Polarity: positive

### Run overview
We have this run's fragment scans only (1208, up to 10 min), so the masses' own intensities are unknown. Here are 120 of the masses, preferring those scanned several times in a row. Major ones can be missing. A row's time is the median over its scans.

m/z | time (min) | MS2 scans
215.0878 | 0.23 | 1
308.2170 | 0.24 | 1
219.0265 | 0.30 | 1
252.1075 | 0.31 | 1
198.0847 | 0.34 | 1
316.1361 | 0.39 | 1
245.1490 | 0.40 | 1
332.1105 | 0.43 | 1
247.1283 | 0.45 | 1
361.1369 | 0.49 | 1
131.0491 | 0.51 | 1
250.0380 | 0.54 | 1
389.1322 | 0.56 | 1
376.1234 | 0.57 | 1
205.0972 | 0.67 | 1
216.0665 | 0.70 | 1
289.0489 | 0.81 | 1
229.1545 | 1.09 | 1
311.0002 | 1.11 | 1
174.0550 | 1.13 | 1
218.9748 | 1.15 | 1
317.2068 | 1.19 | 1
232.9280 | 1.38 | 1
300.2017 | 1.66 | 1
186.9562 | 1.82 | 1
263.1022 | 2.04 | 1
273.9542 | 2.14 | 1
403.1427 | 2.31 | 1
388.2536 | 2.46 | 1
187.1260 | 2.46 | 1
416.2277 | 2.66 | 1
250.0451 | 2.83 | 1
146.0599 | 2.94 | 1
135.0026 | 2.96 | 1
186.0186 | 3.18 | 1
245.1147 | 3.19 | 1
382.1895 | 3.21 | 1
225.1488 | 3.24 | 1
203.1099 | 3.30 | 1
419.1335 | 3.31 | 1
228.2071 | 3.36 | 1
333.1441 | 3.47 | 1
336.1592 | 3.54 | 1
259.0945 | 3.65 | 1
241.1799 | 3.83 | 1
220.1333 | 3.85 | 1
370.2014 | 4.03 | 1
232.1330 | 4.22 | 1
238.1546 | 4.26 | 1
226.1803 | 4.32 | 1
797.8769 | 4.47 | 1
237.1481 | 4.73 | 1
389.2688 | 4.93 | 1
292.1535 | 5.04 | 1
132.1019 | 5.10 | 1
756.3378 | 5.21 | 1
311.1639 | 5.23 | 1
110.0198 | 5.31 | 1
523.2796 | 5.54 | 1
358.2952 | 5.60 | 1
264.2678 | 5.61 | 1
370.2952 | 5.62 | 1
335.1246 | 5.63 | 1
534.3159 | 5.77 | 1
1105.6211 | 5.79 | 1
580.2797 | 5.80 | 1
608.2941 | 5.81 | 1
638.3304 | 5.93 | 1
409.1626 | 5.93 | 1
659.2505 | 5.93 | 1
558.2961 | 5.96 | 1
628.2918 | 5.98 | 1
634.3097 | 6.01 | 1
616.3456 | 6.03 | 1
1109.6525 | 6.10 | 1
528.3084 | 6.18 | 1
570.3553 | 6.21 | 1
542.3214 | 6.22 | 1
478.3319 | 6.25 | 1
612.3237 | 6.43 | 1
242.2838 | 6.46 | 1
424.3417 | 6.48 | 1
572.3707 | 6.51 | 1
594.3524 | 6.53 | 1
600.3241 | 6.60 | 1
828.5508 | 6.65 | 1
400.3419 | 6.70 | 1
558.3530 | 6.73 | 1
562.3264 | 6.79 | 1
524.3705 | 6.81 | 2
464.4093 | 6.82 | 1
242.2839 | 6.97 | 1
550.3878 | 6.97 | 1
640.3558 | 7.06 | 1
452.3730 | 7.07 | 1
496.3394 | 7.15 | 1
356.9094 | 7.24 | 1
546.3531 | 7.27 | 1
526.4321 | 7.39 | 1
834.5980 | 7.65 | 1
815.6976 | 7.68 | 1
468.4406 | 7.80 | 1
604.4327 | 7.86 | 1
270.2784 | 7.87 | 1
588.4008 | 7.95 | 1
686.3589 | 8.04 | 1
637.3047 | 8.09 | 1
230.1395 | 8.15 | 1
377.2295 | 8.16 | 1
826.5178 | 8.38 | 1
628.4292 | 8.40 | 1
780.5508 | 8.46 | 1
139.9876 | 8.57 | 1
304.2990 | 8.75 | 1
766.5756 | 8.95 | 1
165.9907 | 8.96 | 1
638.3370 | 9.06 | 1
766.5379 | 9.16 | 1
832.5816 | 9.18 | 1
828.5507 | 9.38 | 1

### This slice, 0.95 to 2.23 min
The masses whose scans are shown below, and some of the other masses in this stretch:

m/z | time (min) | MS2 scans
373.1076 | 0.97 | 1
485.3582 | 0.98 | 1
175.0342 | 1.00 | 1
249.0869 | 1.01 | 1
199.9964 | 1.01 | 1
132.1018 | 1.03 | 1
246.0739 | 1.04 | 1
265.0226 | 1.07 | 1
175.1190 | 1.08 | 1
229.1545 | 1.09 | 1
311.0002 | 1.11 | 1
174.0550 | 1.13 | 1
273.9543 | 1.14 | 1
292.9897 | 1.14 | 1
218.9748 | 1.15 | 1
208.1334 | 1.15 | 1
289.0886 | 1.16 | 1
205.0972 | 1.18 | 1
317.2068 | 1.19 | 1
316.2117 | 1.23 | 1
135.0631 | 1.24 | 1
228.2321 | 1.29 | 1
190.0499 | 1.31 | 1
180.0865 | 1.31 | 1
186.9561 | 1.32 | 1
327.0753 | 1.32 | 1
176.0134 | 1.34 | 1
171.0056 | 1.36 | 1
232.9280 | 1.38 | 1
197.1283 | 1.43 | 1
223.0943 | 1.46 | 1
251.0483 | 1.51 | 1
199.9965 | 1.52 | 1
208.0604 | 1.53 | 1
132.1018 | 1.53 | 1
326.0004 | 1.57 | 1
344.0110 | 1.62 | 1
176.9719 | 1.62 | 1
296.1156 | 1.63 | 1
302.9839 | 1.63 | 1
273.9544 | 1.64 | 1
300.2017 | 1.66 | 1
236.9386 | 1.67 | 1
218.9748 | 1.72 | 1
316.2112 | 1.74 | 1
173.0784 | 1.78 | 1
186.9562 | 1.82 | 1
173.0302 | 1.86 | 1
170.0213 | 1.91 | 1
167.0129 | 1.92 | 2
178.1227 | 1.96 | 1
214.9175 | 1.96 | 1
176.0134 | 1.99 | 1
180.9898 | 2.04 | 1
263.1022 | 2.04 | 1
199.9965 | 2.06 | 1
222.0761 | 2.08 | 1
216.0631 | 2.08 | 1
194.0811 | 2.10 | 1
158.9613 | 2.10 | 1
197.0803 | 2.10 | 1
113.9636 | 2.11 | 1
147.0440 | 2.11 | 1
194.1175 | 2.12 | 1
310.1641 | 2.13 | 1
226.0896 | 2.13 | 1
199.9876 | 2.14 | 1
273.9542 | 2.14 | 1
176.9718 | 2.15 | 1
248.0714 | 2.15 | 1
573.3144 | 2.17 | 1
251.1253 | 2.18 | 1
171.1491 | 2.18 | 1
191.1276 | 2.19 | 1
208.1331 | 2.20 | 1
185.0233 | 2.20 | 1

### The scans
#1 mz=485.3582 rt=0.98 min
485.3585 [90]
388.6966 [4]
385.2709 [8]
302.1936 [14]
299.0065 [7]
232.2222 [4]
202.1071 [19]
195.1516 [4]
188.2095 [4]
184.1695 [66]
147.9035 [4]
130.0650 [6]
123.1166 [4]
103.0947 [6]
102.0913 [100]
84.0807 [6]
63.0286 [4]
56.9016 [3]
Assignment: Ion C26H49N2O6+, likely [M+H]+ of C26H48N2O6; structure open. (p = 0.96).
Peak assignments:
  485.3585 = C26H49N2O6+ (precursor)
  385.2709 = C20H37N2O5+
  202.1071 = C9H16NO4+
  184.1695 = C11H22NO+
  130.0650 = C9H8N+
  102.0913 = C5H12NO+
  84.0807 = C5H10N+
Ranked candidates for C26H48N2O6 [M+H]+:
  CC1(C)CC(OC(=O)CCC(=O)OC2CC(C)(C)N(CCO)C(C)(C)C2)CC(C)(C)N1CCO 49%
  CCON1C(C)(C)CC(OC(=O)CCC(=O)OC2CC(C)(C)N(OCC)C(C)(C)C2)CC1(C)C 5%
  not listed 46%

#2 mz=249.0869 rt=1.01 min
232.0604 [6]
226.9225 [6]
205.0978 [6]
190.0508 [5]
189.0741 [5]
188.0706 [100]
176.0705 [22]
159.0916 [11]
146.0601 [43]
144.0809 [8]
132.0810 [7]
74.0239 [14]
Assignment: Ion C12H13N2O4+, likely [M+H]+ of C12H12N2O4; structure open. (p = 0.97).
Peak assignments:
  232.0604 = C12H10NO4+ loss of NH3
  205.0978 = C11H13N2O2+ loss of CO2
  190.0508 = C10H8NO3+ loss of C2H5NO
  188.0706 = C11H10NO2+ loss of CH3NO2
  176.0705 = C10H10NO2+ loss of C2H3NO2
  159.0916 = C10H11N2+ loss of C2H2O4
  146.0601 = C9H8NO+
  144.0809 = C10H10N+
  132.0810 = C9H10N+
  74.0239 = C2H4NO2+
Ranked candidates for C12H12N2O4 [M+H]+:
  3-(2-amino-2-carboxyethyl)indole-1-carboxylic acid, NC(Cc1cn(C(=O)O)c2ccccc12)C(=O)O 35%
  2-(carboxyamino)-3-(1H-indol-3-yl)propanoic acid, O=C(O)NC(Cc1c[nH]c2ccccc12)C(=O)O 14%
  not listed 51%

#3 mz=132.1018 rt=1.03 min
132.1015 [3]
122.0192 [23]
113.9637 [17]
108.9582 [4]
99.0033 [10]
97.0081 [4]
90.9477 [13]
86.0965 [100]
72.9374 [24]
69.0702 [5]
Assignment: Ion C6H14NO2+, likely [M+H]+ of C6H13NO2; structure open. (p = 0.98).
Peak assignments:
  132.1015 = C6H14NO2+ (precursor)
  86.0965 = C5H12N+ loss of CH2O2
  69.0702 = C5H9+ loss of CH5NO2
Ranked candidates for C6H13NO2 [M+H]+:
  Leucine, CC(C)CC(N)C(=O)O 29%
  Isoleucine, CCC(C)C(N)C(=O)O 12%
  Norleucine, CCCCC(N)C(=O)O 5%
  not listed 54%

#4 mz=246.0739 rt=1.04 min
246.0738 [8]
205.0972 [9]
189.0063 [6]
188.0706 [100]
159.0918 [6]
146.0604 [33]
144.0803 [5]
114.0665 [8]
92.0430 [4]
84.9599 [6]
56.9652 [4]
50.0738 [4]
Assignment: Ion formula probably C11H13NNaO4+. This ion alone may not settle the call. (p = 0.58).
Peak assignments:
  246.0738 = C11H13NNaO4+ (precursor)
  188.0706 = C11H10NO2+
  146.0604 = C9H8NO+
  144.0803 = C10H10N+

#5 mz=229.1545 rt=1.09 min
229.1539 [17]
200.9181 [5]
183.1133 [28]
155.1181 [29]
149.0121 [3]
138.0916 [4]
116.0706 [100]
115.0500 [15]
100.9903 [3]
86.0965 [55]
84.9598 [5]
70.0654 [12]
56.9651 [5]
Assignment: Ion C11H21N2O3+, likely [M+H]+ of C11H20N2O3; structure open. (p = 0.92).
Peak assignments:
  229.1539 = C11H21N2O3+ (precursor)
  183.1133 = C9H15N2O2+ loss of C2H6O
  155.1181 = C8H15N2O+ loss of C3H6O2
  116.0706 = C5H10NO2+
  115.0500 = C4H7N2O2+
  86.0965 = C5H12N+
  70.0654 = C4H8N+
Ranked candidates for C11H20N2O3 [M+H]+:
  H-Ile-Pro-OH, CCC(C)C(N)C(=O)N1CCCC1C(=O)O 19%
  Leucylproline, CC(C)CC(N)C(=O)N1CCCC1C(=O)O 10%
  not listed 71%

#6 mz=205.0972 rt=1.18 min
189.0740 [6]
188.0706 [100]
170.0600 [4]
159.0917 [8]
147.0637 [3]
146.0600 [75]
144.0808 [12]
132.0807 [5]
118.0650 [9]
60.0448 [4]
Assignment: [M+H]+, C11H12N2O2, NC(Cc1c[nH]c2ccccc12)C(=O)O, Tryptophan [level 2] The isomer O=C(O)CNCc1c[nH]c2ccccc12 fits about as well. Class: Organoheterocyclic compounds / Indoles and derivatives.
Peak assignments:
  188.0706 = C11H10NO2+ loss of NH3
  170.0600 = C11H8NO+ loss of H2O + NH3
  159.0917 = C10H11N2+ loss of CH2O2
  146.0600 = C9H8NO+ loss of C2H5NO
  144.0808 = C10H10N+ loss of CH3NO2
  132.0807 = C9H10N+ loss of C2H3NO2
  118.0650 = C8H8N+ loss of C3H5NO2

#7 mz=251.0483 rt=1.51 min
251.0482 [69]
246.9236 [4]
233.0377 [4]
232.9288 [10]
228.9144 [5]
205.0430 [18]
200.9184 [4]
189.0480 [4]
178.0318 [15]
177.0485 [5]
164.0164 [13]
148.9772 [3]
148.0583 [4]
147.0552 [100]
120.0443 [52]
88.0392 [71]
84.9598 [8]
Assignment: Ion C11H11N2O3S+, likely [M+H]+ of C11H10N2O3S; structure open. (p = 0.96).
Peak assignments:
  251.0482 = C11H11N2O3S+ (precursor)
  205.0430 = C10H9N2OS+ loss of CH2O2
  178.0318 = C9H8NOS+ loss of C2H3NO2
  177.0485 = C9H9N2S+ loss of C2H2O3
  164.0164 = C8H6NOS+ loss of C3H5NO2
  147.0552 = C8H7N2O+
  120.0443 = C7H6NO+
  88.0392 = C3H6NO2+
Ranked candidates for C11H10N2O3S [M+H]+:
  O=C(O)C1CSC2(N1)C(=O)Nc1ccccc12 26%
  O=C(O)C1CSC2Nc3ccccc3C(=O)N21 (in silico) 9%
  not listed 65%

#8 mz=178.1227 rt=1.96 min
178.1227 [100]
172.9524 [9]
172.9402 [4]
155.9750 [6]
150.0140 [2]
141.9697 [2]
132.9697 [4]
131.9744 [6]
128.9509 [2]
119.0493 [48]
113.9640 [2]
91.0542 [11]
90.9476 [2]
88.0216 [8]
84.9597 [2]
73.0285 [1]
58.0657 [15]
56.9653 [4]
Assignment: The ion is C11H16NO+. (p = 0.99).
Peak assignments:
  178.1227 = C11H16NO+ (precursor)
  119.0493 = C8H7O+ loss of C3H9N
  91.0542 = C7H7+ loss of C4H9NO
  58.0657 = C3H8N+

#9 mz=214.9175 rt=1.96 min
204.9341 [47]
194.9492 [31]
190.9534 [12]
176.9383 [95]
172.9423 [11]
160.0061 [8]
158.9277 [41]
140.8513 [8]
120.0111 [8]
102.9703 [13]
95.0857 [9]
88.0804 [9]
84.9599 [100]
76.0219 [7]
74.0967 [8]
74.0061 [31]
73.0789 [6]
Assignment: Reads as inorganic or metal-containing ion. (p = 0.80)

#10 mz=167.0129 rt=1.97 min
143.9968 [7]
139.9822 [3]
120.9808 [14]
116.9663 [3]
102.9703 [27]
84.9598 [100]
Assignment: Reads as inorganic or metal-containing ion. (p = 0.80)

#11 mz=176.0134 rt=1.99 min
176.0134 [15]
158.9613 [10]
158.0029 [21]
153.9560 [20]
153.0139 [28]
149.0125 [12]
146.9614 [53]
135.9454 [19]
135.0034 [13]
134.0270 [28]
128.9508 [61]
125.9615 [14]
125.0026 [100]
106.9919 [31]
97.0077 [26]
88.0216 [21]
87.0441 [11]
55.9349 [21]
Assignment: Likely iron adduct ion: FeC5H12O3+. This scan alone may not settle the call. (p = 0.95)

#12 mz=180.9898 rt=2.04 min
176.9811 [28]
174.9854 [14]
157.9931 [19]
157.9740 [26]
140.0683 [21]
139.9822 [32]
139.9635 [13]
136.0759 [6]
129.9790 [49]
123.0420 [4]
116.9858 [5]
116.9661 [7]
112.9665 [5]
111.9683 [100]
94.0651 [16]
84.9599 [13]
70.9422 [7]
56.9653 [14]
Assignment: Reads as inorganic or metal-containing ion. (p = 0.80)

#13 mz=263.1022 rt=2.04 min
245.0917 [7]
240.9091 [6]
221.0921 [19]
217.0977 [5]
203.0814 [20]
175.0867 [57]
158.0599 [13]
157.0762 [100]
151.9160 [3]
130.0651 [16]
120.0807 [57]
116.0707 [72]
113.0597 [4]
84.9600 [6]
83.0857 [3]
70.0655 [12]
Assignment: Ion C13H15N2O4+, likely [M+H]+ of C13H14N2O4; structure open. (p = 0.70).
Peak assignments:
  245.0917 = C13H13N2O3+ loss of H2O
  221.0921 = C11H13N2O3+ loss of C2H2O
  217.0977 = C12H13N2O2+ loss of CH2O2
  203.0814 = C11H11N2O2+ loss of C2H4O2
  175.0867 = C10H11N2O+ loss of C3H4O3
  158.0599 = C10H8NO+
  157.0762 = C10H9N2+
  130.0651 = C9H8N+
  120.0807 = C8H10N+
  116.0707 = C5H10NO2+
  113.0597 = C6H9O2+
  70.0655 = C4H8N+
Ranked candidates for C13H14N2O4 [M+H]+:
  CC(=O)N1C(C(=O)O)CC2(O)c3ccccc3NC12 16%
  not listed 84%

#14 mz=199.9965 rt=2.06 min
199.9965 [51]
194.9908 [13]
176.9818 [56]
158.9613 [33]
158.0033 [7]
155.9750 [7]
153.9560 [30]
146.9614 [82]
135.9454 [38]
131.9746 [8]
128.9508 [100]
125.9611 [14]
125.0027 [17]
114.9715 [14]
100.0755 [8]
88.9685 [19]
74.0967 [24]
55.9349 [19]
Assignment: Reads as inorganic or metal-containing ion. (p = 0.80)

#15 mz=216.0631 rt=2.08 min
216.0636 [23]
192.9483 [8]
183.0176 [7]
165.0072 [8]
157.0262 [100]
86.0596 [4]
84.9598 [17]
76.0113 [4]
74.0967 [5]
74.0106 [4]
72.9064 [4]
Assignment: Likely Phenylacetylglycine, O=C(O)CNC(=O)Cc1ccccc1 (C10H11NO3, [M+Na]+). (p = 0.86). Class: Carboxylic acids and derivatives. This ion alone may not settle the call.
Peak assignments:
  216.0636 = C10H11NNaO3+ (precursor)
  157.0262 = C8H6NaO2+ loss of C2H5NO
  86.0596 = C4H8NO+

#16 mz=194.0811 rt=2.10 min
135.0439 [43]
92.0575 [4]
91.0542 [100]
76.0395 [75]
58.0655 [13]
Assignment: Appears at about the same time as scan 15, and together they fit one molecule, C10H11NO3, as [M+Na]+ there and [M+H]+ here. [M+H]+ of C10H11NO3: Phenylacetylglycine, O=C(O)CNC(=O)Cc1ccccc1. (p = 0.93). Class: Carboxylic acids and derivatives.
Peak assignments:
  135.0439 = C8H7O2+ loss of C2H5NO
  91.0542 = C7H7+ benzyl/tropylium
  76.0395 = C2H6NO2+
  58.0655 = C3H8N+
Ranked candidates for C10H11NO3 [M+H]+:
  Phenylacetylglycine, O=C(O)CNC(=O)Cc1ccccc1 93%
  not listed 7%

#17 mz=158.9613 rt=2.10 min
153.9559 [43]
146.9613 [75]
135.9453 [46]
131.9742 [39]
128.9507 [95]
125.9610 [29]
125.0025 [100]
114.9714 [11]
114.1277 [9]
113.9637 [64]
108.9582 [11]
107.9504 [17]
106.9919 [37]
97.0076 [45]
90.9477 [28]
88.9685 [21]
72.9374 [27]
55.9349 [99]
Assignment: Reads as salt cluster ion. (p = 0.80)

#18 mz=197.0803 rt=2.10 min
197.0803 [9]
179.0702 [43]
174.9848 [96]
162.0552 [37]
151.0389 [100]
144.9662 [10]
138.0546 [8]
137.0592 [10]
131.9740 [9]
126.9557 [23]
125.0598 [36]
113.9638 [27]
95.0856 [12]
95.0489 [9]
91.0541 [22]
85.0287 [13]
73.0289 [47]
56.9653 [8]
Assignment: Ion C10H13O4+, likely [M+H]+ of C10H12O4; structure open. (p = 0.93). Class: Organooxygen compounds.
Peak assignments:
  197.0803 = C10H13O4+ (precursor)
  179.0702 = C10H11O3+ loss of H2O
  151.0389 = C8H7O3+ loss of C2H6O
  137.0592 = C8H9O2+ loss of C2H4O2
  125.0598 = C7H9O2+ loss of C3H4O2
  95.0856 = C7H11+
  95.0489 = C6H7O+
  91.0541 = C7H7+
  85.0287 = C4H5O2+
  73.0289 = C3H5O2+
Ranked candidates for C10H12O4 [M+H]+:
  beta-Hydroxypropiovanillone, COc1cc(C(=O)CCO)ccc1O 19%
  not listed 81%

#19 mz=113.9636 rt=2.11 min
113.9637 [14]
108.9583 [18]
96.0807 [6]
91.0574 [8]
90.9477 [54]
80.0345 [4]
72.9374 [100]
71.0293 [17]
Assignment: Likely iron adduct ion: FeC2H4NO+. (p = 0.97)

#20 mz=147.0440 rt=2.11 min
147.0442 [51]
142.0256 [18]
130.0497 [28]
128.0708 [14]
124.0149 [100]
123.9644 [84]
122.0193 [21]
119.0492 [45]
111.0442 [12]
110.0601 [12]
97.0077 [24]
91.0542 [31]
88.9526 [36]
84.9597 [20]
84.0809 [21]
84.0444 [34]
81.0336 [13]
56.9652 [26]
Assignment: Losses from the precursor: CO to 119.0492. Fragments with one fitting formula: 91.0542 C7H7+, 84.0809 C5H10N+, 84.0444 C4H6NO+, 81.0336 C5H5O+. Commonly read as 91.0542 (benzyl or tropylium), 84.0809 (lysine or pipecolate immonium), 84.0444 (glutamate or glutamine fragment), though other structures fit.

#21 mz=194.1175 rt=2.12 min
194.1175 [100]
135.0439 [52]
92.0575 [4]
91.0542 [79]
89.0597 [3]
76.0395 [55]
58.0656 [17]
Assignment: The ion is C11H16NO2+. (p = 1.00).
Peak assignments:
  194.1175 = C11H16NO2+ (precursor)
  135.0439 = C8H7O2+ loss of C3H9N
  91.0542 = C7H7+
  76.0395 = C2H6NO2+
  58.0656 = C3H8N+

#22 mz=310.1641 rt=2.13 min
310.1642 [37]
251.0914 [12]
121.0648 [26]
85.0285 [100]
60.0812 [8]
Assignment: The ion is C16H24NO5+. (p = 0.99).
Peak assignments:
  310.1642 = C16H24NO5+ (precursor)
  251.0914 = C13H15O5+ loss of C3H9N
  121.0648 = C8H9O+
  85.0285 = C4H5O2+
  60.0812 = C3H10N+

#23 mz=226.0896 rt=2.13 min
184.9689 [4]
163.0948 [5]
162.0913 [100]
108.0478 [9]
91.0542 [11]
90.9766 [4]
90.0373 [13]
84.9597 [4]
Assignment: Ion C11H16NO2S+, likely [M+H]+ of C11H15NO2S; structure open. (p = 0.97).
Peak assignments:
  162.0913 = C10H12NO+ loss of CH4OS
  108.0478 = C3H10NOS+
  91.0542 = C7H7+
  90.0373 = C3H8NS+
Ranked candidates for C11H15NO2S [M+H]+:
  CS(=O)CCNC(=O)Cc1ccccc1 (in silico) 20%
  not listed 80%

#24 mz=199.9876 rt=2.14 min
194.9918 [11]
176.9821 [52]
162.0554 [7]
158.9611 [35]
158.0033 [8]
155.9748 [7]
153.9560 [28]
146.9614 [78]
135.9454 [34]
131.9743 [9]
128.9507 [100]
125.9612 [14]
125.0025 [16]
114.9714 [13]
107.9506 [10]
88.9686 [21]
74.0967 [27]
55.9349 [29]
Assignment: Reads as inorganic or metal-containing ion. (p = 0.80)

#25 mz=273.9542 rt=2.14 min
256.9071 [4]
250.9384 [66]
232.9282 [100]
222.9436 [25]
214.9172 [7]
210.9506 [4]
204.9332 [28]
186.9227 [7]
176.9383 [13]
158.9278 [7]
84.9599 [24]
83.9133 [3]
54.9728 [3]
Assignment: Reads as inorganic or metal-containing ion. (p = 0.80)

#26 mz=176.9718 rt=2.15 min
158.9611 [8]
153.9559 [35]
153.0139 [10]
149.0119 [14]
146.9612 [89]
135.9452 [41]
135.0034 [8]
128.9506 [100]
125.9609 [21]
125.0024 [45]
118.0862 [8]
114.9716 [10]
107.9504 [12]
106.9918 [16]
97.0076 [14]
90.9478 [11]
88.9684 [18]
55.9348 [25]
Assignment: Reads as inorganic or metal-containing ion. (p = 0.80)

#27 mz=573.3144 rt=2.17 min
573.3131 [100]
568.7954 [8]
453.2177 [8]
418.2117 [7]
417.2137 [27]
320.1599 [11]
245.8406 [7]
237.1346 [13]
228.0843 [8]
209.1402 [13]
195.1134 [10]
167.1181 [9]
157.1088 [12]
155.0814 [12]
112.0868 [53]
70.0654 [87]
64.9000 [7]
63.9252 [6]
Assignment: Tentatively NC(N)=NCCCC(N)C(=O)N1CCCC1C(=O)N1CCCC1C(=O)NCC(=O)NC(Cc1ccccc1)C(=O)O or a related isomer (C27H40N8O6, [M+H]+). (p = 0.61). Class: Polypeptides.
Peak assignments:
  573.3131 = C27H41N8O6+ (precursor)
  417.2137 = C21H29N4O5+
  320.1599 = C16H22N3O4+
  237.1346 = C11H17N4O2+
  209.1402 = C10H17N4O+
  195.1134 = C10H15N2O2+
  167.1181 = C9H15N2O+
  157.1088 = C6H13N4O+
  155.0814 = C7H11N2O2+
  112.0868 = C5H10N3+
  70.0654 = C4H8N+

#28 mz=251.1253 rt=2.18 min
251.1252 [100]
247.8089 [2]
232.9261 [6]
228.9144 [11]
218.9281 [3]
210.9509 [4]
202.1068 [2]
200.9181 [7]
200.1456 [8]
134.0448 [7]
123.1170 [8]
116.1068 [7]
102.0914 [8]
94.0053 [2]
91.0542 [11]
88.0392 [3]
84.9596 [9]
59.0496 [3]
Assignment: Ion formula probably C12H20NaO4+. This scan alone may not settle the call.

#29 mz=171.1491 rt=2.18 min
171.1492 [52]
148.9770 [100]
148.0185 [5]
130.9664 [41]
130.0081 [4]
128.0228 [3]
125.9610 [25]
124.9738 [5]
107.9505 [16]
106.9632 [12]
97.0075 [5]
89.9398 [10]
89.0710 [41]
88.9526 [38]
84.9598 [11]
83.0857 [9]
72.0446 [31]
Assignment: Ion formula probably C9H19N2O+. Much of the strong signal is not assigned to this ion.

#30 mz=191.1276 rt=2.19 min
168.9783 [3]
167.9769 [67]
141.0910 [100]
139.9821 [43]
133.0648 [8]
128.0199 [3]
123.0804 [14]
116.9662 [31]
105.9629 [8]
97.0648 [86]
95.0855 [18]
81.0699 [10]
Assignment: Ion C9H19O4+, likely [M+H]+ of C9H18O4; structure open. (p = 0.95).
Peak assignments:
  141.0910 = C8H13O2+
  123.0804 = C8H11O+
  97.0648 = C6H9O+
  95.0855 = C7H11+
  81.0699 = C6H9+

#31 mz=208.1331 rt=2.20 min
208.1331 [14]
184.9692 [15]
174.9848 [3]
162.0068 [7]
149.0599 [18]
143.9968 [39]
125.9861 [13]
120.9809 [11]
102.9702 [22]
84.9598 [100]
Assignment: Ion formula probably C12H18NO2+. Much of the strong signal is not assigned to this ion.

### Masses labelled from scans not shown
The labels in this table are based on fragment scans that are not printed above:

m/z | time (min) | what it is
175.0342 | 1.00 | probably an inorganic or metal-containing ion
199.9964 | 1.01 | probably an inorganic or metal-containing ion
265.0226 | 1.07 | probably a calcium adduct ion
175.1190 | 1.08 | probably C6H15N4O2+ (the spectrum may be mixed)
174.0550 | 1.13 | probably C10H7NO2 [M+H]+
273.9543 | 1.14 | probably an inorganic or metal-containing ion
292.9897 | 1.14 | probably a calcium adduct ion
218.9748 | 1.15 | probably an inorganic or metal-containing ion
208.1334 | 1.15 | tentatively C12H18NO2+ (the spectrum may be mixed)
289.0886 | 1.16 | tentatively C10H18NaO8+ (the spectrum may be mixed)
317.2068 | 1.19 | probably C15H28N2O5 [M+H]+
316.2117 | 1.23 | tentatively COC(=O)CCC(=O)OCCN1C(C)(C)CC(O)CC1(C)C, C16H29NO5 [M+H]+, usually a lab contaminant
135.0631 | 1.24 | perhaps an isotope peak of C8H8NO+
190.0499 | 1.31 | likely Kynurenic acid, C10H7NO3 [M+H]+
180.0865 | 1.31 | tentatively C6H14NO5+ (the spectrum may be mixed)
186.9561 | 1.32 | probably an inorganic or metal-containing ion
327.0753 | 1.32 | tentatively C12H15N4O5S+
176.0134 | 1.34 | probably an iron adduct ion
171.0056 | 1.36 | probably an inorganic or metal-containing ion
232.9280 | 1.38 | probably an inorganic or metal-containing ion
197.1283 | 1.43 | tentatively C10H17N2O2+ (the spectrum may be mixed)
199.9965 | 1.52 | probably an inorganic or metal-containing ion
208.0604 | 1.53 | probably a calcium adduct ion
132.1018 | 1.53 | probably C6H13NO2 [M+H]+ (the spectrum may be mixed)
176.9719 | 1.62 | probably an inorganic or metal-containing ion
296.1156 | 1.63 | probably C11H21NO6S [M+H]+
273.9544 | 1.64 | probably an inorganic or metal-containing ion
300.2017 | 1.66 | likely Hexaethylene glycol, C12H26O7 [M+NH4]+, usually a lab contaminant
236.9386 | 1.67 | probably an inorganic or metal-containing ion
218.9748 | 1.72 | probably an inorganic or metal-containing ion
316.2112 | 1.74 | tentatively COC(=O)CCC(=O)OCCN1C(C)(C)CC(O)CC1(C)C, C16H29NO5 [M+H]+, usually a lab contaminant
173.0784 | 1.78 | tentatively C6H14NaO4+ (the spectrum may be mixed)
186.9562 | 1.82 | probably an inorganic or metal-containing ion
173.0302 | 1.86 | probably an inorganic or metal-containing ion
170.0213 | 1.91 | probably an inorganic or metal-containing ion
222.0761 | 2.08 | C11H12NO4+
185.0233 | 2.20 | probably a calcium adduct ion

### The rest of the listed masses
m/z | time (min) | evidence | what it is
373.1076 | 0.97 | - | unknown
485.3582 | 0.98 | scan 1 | probably C26H48N2O6 [M+H]+
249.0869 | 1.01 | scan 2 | probably C12H12N2O4 [M+H]+
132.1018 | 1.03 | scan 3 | probably C6H13NO2 [M+H]+
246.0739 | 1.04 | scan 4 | tentatively C11H13NNaO4+
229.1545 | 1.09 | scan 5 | probably C11H20N2O3 [M+H]+
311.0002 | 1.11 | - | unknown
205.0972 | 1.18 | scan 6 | putatively Tryptophan or an isomer, C11H12N2O2 [M+H]+
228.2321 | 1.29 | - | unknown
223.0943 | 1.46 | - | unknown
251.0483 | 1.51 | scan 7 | probably C11H10N2O3S [M+H]+
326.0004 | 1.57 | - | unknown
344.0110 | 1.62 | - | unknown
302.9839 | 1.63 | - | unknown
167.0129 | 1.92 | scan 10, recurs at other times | probably an inorganic or metal-containing ion (perhaps background, or a peak's tail)
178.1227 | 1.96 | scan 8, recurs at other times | C11H16NO+ (perhaps background, or a peak's tail)
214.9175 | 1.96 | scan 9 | probably an inorganic or metal-containing ion
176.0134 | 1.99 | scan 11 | probably an iron adduct ion
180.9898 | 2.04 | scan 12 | probably an inorganic or metal-containing ion
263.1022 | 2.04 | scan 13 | probably C13H14N2O4 [M+H]+
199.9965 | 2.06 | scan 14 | probably an inorganic or metal-containing ion
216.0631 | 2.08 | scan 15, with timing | probably [M+Na]+ of the molecule that gives 194.0811 (Phenylacetylglycine)
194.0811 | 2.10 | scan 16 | Phenylacetylglycine, C10H11NO3 [M+H]+
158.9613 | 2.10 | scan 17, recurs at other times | probably a salt cluster ion (perhaps background, or a peak's tail)
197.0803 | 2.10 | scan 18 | probably C10H12O4 [M+H]+
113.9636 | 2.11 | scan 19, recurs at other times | probably an iron adduct ion (perhaps background, or a peak's tail)
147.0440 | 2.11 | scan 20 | unknown
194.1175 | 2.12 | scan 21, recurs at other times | C11H16NO2+ (perhaps background, or a peak's tail)
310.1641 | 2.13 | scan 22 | C16H24NO5+
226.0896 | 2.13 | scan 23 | probably C11H15NO2S [M+H]+
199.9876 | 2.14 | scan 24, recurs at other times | probably an inorganic or metal-containing ion (perhaps background, or a peak's tail)
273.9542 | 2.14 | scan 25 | probably an inorganic or metal-containing ion
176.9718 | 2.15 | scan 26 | probably an inorganic or metal-containing ion
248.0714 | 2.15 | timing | probably [M+Na]+ of the molecule that gives 226.0896 (C11H15NO2S)
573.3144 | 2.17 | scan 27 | tentatively NC(N)=NCCCC(N)C(=O)N1CCCC1C(=O)N1CCCC1C(=O)NCC(=O)NC(Cc1ccccc1)C(=O)O or an isomer, C27H40N8O6 [M+H]+
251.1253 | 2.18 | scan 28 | tentatively C12H20NaO4+
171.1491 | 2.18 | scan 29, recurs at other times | tentatively C9H19N2O+ (the spectrum may be mixed) (perhaps background, or a peak's tail)
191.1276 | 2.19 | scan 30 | probably C9H18O4 [M+H]+
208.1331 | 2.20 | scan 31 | tentatively C12H18NO2+ (the spectrum may be mixed)

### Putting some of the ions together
- At 2.10 min, 2 masses probably come from one molecule, Phenylacetylglycine (C10H11NO3): 194.0811 [M+H]+ and 216.0631 [M+Na]+.
- At 2.13 min, 2 masses probably come from one molecule, C11H15NO2S: 226.0896 [M+H]+ and 248.0714 [M+Na]+.